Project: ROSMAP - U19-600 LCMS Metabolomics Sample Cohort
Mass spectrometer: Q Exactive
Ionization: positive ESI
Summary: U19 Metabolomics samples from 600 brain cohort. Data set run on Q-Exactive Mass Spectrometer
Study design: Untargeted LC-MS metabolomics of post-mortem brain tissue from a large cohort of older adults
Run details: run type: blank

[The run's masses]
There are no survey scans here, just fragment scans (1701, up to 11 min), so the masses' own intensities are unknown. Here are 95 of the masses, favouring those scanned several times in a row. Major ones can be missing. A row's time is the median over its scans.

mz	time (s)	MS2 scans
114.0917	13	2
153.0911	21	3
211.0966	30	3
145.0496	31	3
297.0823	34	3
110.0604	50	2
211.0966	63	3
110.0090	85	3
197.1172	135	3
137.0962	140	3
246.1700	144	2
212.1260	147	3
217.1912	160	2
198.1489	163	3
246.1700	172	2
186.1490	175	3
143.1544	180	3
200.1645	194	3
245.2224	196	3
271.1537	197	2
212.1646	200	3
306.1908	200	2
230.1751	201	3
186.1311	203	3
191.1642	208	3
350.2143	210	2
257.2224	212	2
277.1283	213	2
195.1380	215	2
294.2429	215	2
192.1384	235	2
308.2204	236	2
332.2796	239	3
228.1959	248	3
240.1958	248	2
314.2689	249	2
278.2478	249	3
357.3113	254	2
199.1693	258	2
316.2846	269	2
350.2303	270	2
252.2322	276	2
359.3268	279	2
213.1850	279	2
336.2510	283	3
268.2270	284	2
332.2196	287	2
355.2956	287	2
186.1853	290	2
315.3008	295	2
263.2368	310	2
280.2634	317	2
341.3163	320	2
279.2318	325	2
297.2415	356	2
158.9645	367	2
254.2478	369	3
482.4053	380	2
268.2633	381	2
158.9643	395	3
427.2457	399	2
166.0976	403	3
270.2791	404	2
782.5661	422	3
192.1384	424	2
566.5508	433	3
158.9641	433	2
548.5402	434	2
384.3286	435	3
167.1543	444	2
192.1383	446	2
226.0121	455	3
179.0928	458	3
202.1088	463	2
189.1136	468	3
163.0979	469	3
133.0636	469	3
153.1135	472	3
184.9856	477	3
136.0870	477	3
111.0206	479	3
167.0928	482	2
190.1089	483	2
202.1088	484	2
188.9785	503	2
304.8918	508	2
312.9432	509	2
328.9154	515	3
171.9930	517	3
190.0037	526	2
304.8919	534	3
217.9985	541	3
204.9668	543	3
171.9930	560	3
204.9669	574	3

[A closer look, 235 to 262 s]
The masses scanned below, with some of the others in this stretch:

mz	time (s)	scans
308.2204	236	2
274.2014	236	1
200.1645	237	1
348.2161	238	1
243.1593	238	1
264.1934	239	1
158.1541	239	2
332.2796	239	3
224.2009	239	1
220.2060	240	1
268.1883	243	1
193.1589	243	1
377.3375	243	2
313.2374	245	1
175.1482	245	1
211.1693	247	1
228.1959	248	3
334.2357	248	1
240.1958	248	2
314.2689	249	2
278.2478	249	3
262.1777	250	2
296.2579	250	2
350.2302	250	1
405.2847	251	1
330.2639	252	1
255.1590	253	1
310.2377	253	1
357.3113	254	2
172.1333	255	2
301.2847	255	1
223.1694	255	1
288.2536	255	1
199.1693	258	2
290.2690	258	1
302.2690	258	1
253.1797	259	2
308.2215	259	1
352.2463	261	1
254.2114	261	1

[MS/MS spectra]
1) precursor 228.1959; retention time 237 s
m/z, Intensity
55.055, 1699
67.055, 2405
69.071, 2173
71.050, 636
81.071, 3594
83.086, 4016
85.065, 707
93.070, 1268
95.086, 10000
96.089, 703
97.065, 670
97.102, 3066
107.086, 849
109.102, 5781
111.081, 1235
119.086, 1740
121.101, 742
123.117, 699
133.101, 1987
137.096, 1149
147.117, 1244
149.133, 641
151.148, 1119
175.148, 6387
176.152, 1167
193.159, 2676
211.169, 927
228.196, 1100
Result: Composition C13H26NO2+; not identified further. (p = 1.00).
Annotated peaks: m/z 55.055 C4H7+; m/z 67.055 C5H7+; m/z 69.071 C5H9+; m/z 71.050 C4H7O+; m/z 81.071 C6H9+; m/z 83.086 C6H11+; m/z 85.065 C5H9O+; m/z 93.070 C7H9+; m/z 95.086 C7H11+; m/z 97.065 C6H9O+; m/z 97.102 C7H13+; m/z 107.086 C8H11+; m/z 109.102 C8H13+; m/z 111.081 C7H11O+; m/z 119.086 C9H11+; m/z 121.101 C9H13+; m/z 123.117 C9H15+; m/z 133.101 C10H13+; m/z 147.117 C11H15+; m/z 149.133 C11H17+; m/z 151.148 C11H19+; m/z 175.148 C13H19+; m/z 193.159 C13H21O+; m/z 211.169 C13H23O2+; m/z 228.196 precursor

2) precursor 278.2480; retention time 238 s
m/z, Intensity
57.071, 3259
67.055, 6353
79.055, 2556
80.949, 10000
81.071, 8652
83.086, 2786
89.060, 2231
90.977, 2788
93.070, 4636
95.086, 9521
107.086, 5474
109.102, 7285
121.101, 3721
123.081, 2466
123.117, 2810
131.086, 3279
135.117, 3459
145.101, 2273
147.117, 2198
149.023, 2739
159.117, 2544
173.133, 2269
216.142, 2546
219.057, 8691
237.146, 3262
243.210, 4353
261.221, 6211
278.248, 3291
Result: Best ion formula, uncertain: C18H32NO+. (p = 0.64).
Annotated peaks: m/z 57.071 C4H9+; m/z 67.055 C5H7+; m/z 79.055 C6H7+; m/z 81.071 C6H9+; m/z 83.086 C6H11+; m/z 93.070 C7H9+; m/z 95.086 C7H11+; m/z 107.086 C8H11+; m/z 109.102 C8H13+; m/z 121.101 C9H13+; m/z 123.081 C8H11O+; m/z 123.117 C9H15+; m/z 131.086 C10H11+; m/z 135.117 C10H15+; m/z 145.101 C11H13+; m/z 147.117 C11H15+; m/z 261.221 C18H29O+; m/z 278.248 precursor

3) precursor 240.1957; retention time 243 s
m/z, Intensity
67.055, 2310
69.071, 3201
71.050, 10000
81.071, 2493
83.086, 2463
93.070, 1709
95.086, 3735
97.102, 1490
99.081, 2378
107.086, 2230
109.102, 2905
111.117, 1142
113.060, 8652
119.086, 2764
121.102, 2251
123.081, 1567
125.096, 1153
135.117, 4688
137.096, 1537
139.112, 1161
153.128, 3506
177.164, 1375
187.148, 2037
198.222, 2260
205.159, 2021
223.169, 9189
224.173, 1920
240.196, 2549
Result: Composition C14H26NO2+; not identified further. (p = 0.99).
Annotated peaks: m/z 67.055 C5H7+; m/z 69.071 C5H9+; m/z 71.050 C4H7O+; m/z 81.071 C6H9+; m/z 83.086 C6H11+; m/z 93.070 C7H9+; m/z 95.086 C7H11+; m/z 97.102 C7H13+; m/z 99.081 C6H11O+; m/z 107.086 C8H11+; m/z 109.102 C8H13+; m/z 111.117 C8H15+; m/z 113.060 C6H9O2+; m/z 119.086 C9H11+; m/z 121.102 C9H13+; m/z 123.081 C8H11O+; m/z 125.096 C8H13O+; m/z 135.117 C10H15+; m/z 137.096 C9H13O+; m/z 139.112 C9H15O+; m/z 153.128 C10H17O+; m/z 177.164 C13H21+; m/z 187.148 C14H19+; m/z 205.159 C14H21O+; m/z 223.169 C14H23O2+; m/z 240.196 precursor

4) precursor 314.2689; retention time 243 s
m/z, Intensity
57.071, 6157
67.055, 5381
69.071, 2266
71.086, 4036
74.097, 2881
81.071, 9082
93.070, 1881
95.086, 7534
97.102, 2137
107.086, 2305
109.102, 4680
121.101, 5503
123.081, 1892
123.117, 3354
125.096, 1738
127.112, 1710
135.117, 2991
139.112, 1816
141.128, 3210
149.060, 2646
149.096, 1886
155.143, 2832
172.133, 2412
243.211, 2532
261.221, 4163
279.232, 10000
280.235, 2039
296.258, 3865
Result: Composition C18H36NO3+; not identified further. (p = 1.00).
Annotated peaks: m/z 57.071 C4H9+; m/z 67.055 C5H7+; m/z 69.071 C5H9+; m/z 71.086 C5H11+; m/z 81.071 C6H9+; m/z 93.070 C7H9+; m/z 95.086 C7H11+; m/z 97.102 C7H13+; m/z 107.086 C8H11+; m/z 109.102 C8H13+; m/z 121.101 C9H13+; m/z 123.081 C8H11O+; m/z 123.117 C9H15+; m/z 125.096 C8H13O+; m/z 127.112 C8H15O+; m/z 135.117 C10H15+; m/z 139.112 C9H15O+; m/z 141.128 C9H17O+; m/z 149.096 C10H13O+; m/z 155.143 C10H19O+; m/z 172.133 C9H18NO2+; m/z 243.211 C18H27+; m/z 261.221 C18H29O+; m/z 279.232 C18H31O2+; m/z 296.258 C18H34NO2+

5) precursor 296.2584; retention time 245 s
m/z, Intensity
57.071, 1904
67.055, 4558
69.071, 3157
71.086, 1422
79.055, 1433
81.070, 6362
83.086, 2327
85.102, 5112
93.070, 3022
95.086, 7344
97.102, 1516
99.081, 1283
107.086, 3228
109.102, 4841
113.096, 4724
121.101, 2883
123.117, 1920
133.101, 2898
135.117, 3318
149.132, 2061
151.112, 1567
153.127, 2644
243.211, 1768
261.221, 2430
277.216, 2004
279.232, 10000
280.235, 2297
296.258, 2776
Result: Composition C18H34NO2+; not identified further. (p = 1.00).
Annotated peaks: m/z 57.071 C4H9+; m/z 67.055 C5H7+; m/z 69.071 C5H9+; m/z 71.086 C5H11+; m/z 79.055 C6H7+; m/z 81.070 C6H9+; m/z 83.086 C6H11+; m/z 85.102 C6H13+; m/z 93.070 C7H9+; m/z 95.086 C7H11+; m/z 97.102 C7H13+; m/z 99.081 C6H11O+; m/z 107.086 C8H11+; m/z 109.102 C8H13+; m/z 113.096 C7H13O+; m/z 121.101 C9H13+; m/z 123.117 C9H15+; m/z 133.101 C10H13+; m/z 135.117 C10H15+; m/z 149.132 C11H17+; m/z 151.112 C10H15O+; m/z 153.127 C10H17O+; m/z 243.211 C18H27+; m/z 261.221 C18H29O+; m/z 279.232 C18H31O2+; m/z 296.258 precursor

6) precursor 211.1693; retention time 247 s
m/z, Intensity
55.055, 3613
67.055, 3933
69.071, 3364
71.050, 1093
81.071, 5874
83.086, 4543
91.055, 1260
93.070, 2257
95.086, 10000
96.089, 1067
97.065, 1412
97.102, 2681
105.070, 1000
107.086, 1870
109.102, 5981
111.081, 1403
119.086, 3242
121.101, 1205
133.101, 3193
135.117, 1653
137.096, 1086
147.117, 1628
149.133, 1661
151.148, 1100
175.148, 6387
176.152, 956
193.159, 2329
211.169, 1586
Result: Composition C13H23O2+; not identified further. (p = 1.00).
Annotated peaks: m/z 55.055 C4H7+; m/z 67.055 C5H7+; m/z 69.071 C5H9+; m/z 71.050 C4H7O+; m/z 81.071 C6H9+; m/z 83.086 C6H11+; m/z 91.055 C7H7+; m/z 93.070 C7H9+; m/z 95.086 C7H11+; m/z 97.065 C6H9O+; m/z 97.102 C7H13+; m/z 105.070 C8H9+; m/z 107.086 C8H11+; m/z 109.102 C8H13+; m/z 111.081 C7H11O+; m/z 121.101 C9H13+; m/z 133.101 C10H13+; m/z 135.117 C10H15+; m/z 137.096 C9H13O+; m/z 147.117 C11H15+; m/z 149.133 C11H17+; m/z 151.148 C11H19+; m/z 175.148 C13H19+; m/z 193.159 C13H21O+; m/z 211.169 precursor

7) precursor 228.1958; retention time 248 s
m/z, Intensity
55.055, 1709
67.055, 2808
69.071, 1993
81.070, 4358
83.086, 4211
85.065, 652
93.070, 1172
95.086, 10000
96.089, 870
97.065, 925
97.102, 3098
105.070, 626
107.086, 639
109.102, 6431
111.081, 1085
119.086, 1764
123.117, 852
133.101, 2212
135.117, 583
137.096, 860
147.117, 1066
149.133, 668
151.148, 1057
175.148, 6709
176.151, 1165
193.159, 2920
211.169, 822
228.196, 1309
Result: Composition C13H26NO2+; not identified further. (p = 1.00).
Annotated peaks: m/z 55.055 C4H7+; m/z 67.055 C5H7+; m/z 69.071 C5H9+; m/z 81.070 C6H9+; m/z 83.086 C6H11+; m/z 85.065 C5H9O+; m/z 93.070 C7H9+; m/z 95.086 C7H11+; m/z 97.065 C6H9O+; m/z 97.102 C7H13+; m/z 105.070 C8H9+; m/z 107.086 C8H11+; m/z 109.102 C8H13+; m/z 111.081 C7H11O+; m/z 119.086 C9H11+; m/z 123.117 C9H15+; m/z 133.101 C10H13+; m/z 135.117 C10H15+; m/z 147.117 C11H15+; m/z 149.133 C11H17+; m/z 151.148 C11H19+; m/z 175.148 C13H19+; m/z 193.159 C13H21O+; m/z 211.169 C13H23O2+; m/z 228.196 precursor

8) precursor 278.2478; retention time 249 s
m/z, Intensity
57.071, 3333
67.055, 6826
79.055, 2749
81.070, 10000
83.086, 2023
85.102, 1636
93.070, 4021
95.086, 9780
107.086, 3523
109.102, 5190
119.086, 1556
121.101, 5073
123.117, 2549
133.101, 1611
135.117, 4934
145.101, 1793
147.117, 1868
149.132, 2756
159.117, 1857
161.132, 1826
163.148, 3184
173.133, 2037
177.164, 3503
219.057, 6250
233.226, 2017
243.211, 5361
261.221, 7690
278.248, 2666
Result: Composition C18H32NO+; not identified further. (p = 0.96).
Annotated peaks: m/z 57.071 C4H9+; m/z 67.055 C5H7+; m/z 79.055 C6H7+; m/z 81.070 C6H9+; m/z 83.086 C6H11+; m/z 85.102 C6H13+; m/z 93.070 C7H9+; m/z 95.086 C7H11+; m/z 107.086 C8H11+; m/z 109.102 C8H13+; m/z 119.086 C9H11+; m/z 121.101 C9H13+; m/z 123.117 C9H15+; m/z 133.101 C10H13+; m/z 135.117 C10H15+; m/z 145.101 C11H13+; m/z 147.117 C11H15+; m/z 149.132 C11H17+; m/z 161.132 C12H17+; m/z 163.148 C12H19+; m/z 177.164 C13H21+; m/z 233.226 C17H29+; m/z 243.211 C18H27+; m/z 261.221 C18H29O+; m/z 278.248 precursor

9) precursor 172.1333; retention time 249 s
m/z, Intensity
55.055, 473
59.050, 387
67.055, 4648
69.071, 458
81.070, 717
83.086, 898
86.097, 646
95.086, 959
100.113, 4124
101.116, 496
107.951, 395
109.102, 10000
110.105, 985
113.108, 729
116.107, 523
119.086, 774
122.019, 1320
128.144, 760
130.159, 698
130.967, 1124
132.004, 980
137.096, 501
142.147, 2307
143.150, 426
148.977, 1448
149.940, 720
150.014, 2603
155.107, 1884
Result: Composition C9H18NO2+; not identified further. (p = 1.00).
Annotated peaks: m/z 55.055 C4H7+; m/z 67.055 C5H7+; m/z 69.071 C5H9+; m/z 81.070 C6H9+; m/z 83.086 C6H11+; m/z 95.086 C7H11+; m/z 109.102 C8H13+; m/z 119.086 C9H11+; m/z 137.096 C9H13O+; m/z 155.107 C9H15O2+

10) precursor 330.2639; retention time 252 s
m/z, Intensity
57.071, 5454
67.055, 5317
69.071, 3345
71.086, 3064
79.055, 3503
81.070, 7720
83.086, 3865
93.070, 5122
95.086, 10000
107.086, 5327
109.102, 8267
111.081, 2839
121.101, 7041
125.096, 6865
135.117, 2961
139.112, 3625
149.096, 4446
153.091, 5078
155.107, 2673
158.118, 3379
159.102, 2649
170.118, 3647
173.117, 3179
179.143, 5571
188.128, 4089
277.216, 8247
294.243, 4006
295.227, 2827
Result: Composition C18H36NO4+; not identified further. (p = 1.00).
Annotated peaks: m/z 57.071 C4H9+; m/z 67.055 C5H7+; m/z 69.071 C5H9+; m/z 71.086 C5H11+; m/z 79.055 C6H7+; m/z 81.070 C6H9+; m/z 83.086 C6H11+; m/z 93.070 C7H9+; m/z 95.086 C7H11+; m/z 107.086 C8H11+; m/z 109.102 C8H13+; m/z 111.081 C7H11O+; m/z 121.101 C9H13+; m/z 125.096 C8H13O+; m/z 135.117 C10H15+; m/z 139.112 C9H15O+; m/z 149.096 C10H13O+; m/z 153.091 C9H13O2+; m/z 155.107 C9H15O2+; m/z 158.118 C8H16NO2+; m/z 159.102 C8H15O3+; m/z 170.118 C9H16NO2+; m/z 173.117 C9H17O3+; m/z 179.143 C12H19O+; m/z 188.128 C9H18NO3+; m/z 277.216 C18H29O2+; m/z 294.243 C18H32NO2+; m/z 295.227 C18H31O3+

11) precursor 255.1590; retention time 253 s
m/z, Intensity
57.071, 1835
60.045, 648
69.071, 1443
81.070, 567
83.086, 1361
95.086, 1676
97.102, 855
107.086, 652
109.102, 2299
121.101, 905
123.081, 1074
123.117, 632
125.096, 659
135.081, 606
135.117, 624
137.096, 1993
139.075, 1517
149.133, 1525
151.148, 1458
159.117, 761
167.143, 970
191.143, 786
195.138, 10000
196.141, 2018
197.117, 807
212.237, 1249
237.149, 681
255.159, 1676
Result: Ion C14H23O4+, likely [M+H]+ of C14H22O4; structure open. (p = 0.90).
Structure candidates for C14H22O4 [M+H]+, most likely first: 2-(2,4-ditert-butyl-5-oxofuran-2-yl)acetic acid, CC(C)(C)C1=CC(CC(=O)O)(C(C)(C)C)OC1=O (0.07); CCC1(CC)OC(=O)C(=C(C)OC(C)=O)C1(C)C (0.03); none of these (0.90)
Annotated peaks: m/z 57.071 C4H9+; m/z 69.071 C5H9+; m/z 81.070 C6H9+; m/z 83.086 C6H11+; m/z 95.086 C7H11+; m/z 97.102 C7H13+; m/z 107.086 C8H11+; m/z 109.102 C8H13+; m/z 121.101 C9H13+; m/z 123.081 C8H11O+; m/z 123.117 C9H15+; m/z 125.096 C8H13O+; m/z 135.081 C9H11O+; m/z 135.117 C10H15+; m/z 137.096 C9H13O+; m/z 139.075 C8H11O2+; m/z 149.133 C11H17+; m/z 151.148 C11H19+; m/z 159.117 C12H15+; m/z 167.143 C11H19O+; m/z 191.143 C13H19O+; m/z 195.138 C12H19O2+; m/z 197.117 C11H17O3+; m/z 237.149 C14H21O3+; m/z 255.159 precursor

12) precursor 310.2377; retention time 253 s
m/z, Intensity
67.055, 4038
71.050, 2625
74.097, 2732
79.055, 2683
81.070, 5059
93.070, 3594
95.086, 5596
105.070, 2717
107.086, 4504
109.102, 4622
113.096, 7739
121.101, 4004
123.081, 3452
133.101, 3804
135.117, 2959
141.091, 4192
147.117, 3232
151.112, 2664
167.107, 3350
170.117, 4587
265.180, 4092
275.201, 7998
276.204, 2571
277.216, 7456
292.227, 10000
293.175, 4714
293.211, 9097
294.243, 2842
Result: Composition C18H32NO3+; not identified further. (p = 0.99).
Annotated peaks: m/z 67.055 C5H7+; m/z 71.050 C4H7O+; m/z 79.055 C6H7+; m/z 81.070 C6H9+; m/z 93.070 C7H9+; m/z 95.086 C7H11+; m/z 105.070 C8H9+; m/z 107.086 C8H11+; m/z 109.102 C8H13+; m/z 113.096 C7H13O+; m/z 121.101 C9H13+; m/z 123.081 C8H11O+; m/z 133.101 C10H13+; m/z 135.117 C10H15+; m/z 141.091 C8H13O2+; m/z 147.117 C11H15+; m/z 151.112 C10H15O+; m/z 167.107 C10H15O2+; m/z 170.117 C9H16NO2+; m/z 265.180 C16H25O3+; m/z 275.201 C18H27O2+; m/z 292.227 C18H30NO2+; m/z 293.211 C18H29O3+

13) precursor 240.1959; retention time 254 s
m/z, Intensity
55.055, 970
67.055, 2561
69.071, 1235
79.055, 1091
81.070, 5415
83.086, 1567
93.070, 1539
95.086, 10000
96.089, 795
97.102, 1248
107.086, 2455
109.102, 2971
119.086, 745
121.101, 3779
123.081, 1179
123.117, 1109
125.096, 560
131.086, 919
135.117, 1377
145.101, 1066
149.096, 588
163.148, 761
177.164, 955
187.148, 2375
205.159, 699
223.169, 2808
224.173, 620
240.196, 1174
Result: Composition C14H26NO2+; not identified further. (p = 0.99).
Annotated peaks: m/z 55.055 C4H7+; m/z 67.055 C5H7+; m/z 69.071 C5H9+; m/z 79.055 C6H7+; m/z 81.070 C6H9+; m/z 83.086 C6H11+; m/z 93.070 C7H9+; m/z 95.086 C7H11+; m/z 97.102 C7H13+; m/z 107.086 C8H11+; m/z 109.102 C8H13+; m/z 119.086 C9H11+; m/z 121.101 C9H13+; m/z 123.081 C8H11O+; m/z 123.117 C9H15+; m/z 125.096 C8H13O+; m/z 131.086 C10H11+; m/z 135.117 C10H15+; m/z 145.101 C11H13+; m/z 163.148 C12H19+; m/z 177.164 C13H21+; m/z 187.148 C14H19+; m/z 205.159 C14H21O+; m/z 223.169 C14H23O2+; m/z 240.196 precursor

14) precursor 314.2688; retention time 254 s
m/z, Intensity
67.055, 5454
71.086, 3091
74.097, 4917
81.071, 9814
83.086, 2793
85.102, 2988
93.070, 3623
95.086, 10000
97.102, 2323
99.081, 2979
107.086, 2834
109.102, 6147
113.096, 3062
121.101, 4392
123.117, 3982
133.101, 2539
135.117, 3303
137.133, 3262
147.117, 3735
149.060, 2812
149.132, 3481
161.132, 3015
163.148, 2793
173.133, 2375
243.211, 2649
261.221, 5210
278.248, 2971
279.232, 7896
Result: Composition C18H36NO3+; not identified further. (p = 1.00).
Annotated peaks: m/z 67.055 C5H7+; m/z 71.086 C5H11+; m/z 81.071 C6H9+; m/z 83.086 C6H11+; m/z 85.102 C6H13+; m/z 93.070 C7H9+; m/z 95.086 C7H11+; m/z 97.102 C7H13+; m/z 99.081 C6H11O+; m/z 107.086 C8H11+; m/z 109.102 C8H13+; m/z 113.096 C7H13O+; m/z 121.101 C9H13+; m/z 123.117 C9H15+; m/z 133.101 C10H13+; m/z 135.117 C10H15+; m/z 137.133 C10H17+; m/z 147.117 C11H15+; m/z 149.132 C11H17+; m/z 161.132 C12H17+; m/z 163.148 C12H19+; m/z 243.211 C18H27+; m/z 261.221 C18H29O+; m/z 279.232 C18H31O2+

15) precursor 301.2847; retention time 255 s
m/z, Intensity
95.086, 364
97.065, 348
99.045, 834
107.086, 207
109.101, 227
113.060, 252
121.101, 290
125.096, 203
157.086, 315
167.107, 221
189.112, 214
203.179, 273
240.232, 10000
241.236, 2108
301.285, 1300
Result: Composition C17H37N2O2+; not identified further. (p = 1.00).
Structure candidates for C17H36N2O2 [M+H]+, most likely first: lauramidopropyl dimethylamine oxide, CCCCCCCCCCCC(=O)NCCC[N+](C)(C)[O-] (0.24); none of these (0.76)
Annotated peaks: m/z 99.045 C5H7O2+; m/z 240.232 C15H30NO+; m/z 301.285 precursor

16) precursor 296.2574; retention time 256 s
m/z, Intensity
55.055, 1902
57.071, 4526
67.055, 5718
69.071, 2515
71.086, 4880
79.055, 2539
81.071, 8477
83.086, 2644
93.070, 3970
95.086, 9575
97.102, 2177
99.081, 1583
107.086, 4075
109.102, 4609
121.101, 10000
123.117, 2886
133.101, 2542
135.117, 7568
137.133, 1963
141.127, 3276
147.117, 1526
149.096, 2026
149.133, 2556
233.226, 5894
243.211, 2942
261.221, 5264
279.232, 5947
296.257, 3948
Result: Composition C18H34NO2+; not identified further. (p = 1.00).
Annotated peaks: m/z 55.055 C4H7+; m/z 57.071 C4H9+; m/z 67.055 C5H7+; m/z 69.071 C5H9+; m/z 71.086 C5H11+; m/z 79.055 C6H7+; m/z 81.071 C6H9+; m/z 83.086 C6H11+; m/z 93.070 C7H9+; m/z 95.086 C7H11+; m/z 97.102 C7H13+; m/z 99.081 C6H11O+; m/z 107.086 C8H11+; m/z 109.102 C8H13+; m/z 121.101 C9H13+; m/z 123.117 C9H15+; m/z 133.101 C10H13+; m/z 135.117 C10H15+; m/z 137.133 C10H17+; m/z 141.127 C9H17O+; m/z 147.117 C11H15+; m/z 149.096 C10H13O+; m/z 149.133 C11H17+; m/z 233.226 C17H29+; m/z 243.211 C18H27+; m/z 261.221 C18H29O+; m/z 279.232 C18H31O2+; m/z 296.257 precursor

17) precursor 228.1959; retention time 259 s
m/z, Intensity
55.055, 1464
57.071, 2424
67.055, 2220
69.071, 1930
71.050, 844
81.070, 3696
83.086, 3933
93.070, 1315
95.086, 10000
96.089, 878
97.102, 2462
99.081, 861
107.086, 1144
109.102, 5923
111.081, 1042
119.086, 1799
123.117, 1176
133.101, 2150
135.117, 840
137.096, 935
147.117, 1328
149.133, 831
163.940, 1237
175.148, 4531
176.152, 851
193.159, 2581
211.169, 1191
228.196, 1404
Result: Composition C13H26NO2+; not identified further. (p = 1.00). Likely class: Fatty Acyls.
Annotated peaks: m/z 55.055 C4H7+; m/z 57.071 C4H9+; m/z 67.055 C5H7+; m/z 69.071 C5H9+; m/z 71.050 C4H7O+; m/z 81.070 C6H9+; m/z 83.086 C6H11+; m/z 93.070 C7H9+; m/z 95.086 C7H11+; m/z 97.102 C7H13+; m/z 99.081 C6H11O+; m/z 107.086 C8H11+; m/z 109.102 C8H13+; m/z 111.081 C7H11O+; m/z 119.086 C9H11+; m/z 123.117 C9H15+; m/z 133.101 C10H13+; m/z 135.117 C10H15+; m/z 147.117 C11H15+; m/z 149.133 C11H17+; m/z 175.148 C13H19+; m/z 193.159 C13H21O+; m/z 211.169 C13H23O2+; m/z 228.196 precursor

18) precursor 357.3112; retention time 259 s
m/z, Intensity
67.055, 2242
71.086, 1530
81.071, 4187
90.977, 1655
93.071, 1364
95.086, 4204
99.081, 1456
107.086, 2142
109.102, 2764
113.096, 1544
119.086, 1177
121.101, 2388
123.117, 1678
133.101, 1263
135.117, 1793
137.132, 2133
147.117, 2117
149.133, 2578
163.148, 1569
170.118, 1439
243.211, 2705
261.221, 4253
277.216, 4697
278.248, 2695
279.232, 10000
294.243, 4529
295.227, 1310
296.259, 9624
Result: Composition C20H41N2O3+; not identified further. This ion alone may not settle the call. (p = 0.92).
Annotated peaks: m/z 67.055 C5H7+; m/z 71.086 C5H11+; m/z 81.071 C6H9+; m/z 93.071 C7H9+; m/z 95.086 C7H11+; m/z 99.081 C6H11O+; m/z 107.086 C8H11+; m/z 109.102 C8H13+; m/z 113.096 C7H13O+; m/z 119.086 C9H11+; m/z 121.101 C9H13+; m/z 123.117 C9H15+; m/z 133.101 C10H13+; m/z 135.117 C10H15+; m/z 137.132 C10H17+; m/z 147.117 C11H15+; m/z 149.133 C11H17+; m/z 163.148 C12H19+; m/z 170.118 C9H16NO2+; m/z 243.211 C18H27+; m/z 261.221 C18H29O+; m/z 278.248 C18H32NO+; m/z 279.232 C18H31O2+; m/z 294.243 C18H32NO2+; m/z 296.259 C18H34NO2+

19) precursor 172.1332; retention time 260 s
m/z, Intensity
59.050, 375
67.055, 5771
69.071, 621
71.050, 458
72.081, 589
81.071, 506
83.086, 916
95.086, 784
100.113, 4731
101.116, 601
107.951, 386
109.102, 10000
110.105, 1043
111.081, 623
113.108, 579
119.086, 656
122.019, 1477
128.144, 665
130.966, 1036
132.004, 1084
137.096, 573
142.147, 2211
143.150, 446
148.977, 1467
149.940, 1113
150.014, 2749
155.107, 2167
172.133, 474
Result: Composition C9H18NO2+; not identified further. (p = 1.00).
Annotated peaks: m/z 67.055 C5H7+; m/z 69.071 C5H9+; m/z 71.050 C4H7O+; m/z 81.071 C6H9+; m/z 83.086 C6H11+; m/z 95.086 C7H11+; m/z 109.102 C8H13+; m/z 111.081 C7H11O+; m/z 119.086 C9H11+; m/z 137.096 C9H13O+; m/z 155.107 C9H15O2+; m/z 172.133 precursor

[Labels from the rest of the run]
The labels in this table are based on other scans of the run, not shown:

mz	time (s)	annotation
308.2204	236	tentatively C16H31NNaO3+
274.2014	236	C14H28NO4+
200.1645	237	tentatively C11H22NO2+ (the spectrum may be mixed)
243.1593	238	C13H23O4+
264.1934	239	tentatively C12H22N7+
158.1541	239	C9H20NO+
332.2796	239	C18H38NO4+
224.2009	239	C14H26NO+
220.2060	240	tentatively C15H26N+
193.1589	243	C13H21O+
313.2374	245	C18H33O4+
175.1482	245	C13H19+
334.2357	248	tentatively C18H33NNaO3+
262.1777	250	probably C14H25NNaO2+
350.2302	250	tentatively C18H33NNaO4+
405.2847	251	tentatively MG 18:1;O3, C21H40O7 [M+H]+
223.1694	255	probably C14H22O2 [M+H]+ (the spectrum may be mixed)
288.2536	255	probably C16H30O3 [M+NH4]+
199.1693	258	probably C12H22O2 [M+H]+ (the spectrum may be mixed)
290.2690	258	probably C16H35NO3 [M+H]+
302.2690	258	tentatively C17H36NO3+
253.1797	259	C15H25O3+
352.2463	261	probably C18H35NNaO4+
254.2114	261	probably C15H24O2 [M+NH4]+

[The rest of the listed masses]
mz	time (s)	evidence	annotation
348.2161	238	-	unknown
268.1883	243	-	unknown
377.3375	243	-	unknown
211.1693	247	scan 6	C13H23O2+
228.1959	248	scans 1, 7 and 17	C13H26NO2+
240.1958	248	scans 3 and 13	C14H26NO2+
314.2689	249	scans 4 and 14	C18H36NO3+
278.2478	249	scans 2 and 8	tentatively C18H32NO+
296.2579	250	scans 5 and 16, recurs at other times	C18H34NO2+ (perhaps background, or a peak's tail)
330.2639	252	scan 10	C18H36NO4+
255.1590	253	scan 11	probably C14H22O4 [M+H]+
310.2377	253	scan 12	C18H32NO3+
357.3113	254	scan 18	probably C20H41N2O3+
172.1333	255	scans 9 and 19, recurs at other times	C9H18NO2+ (perhaps background, or a peak's tail)
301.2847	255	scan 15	C17H37N2O2+
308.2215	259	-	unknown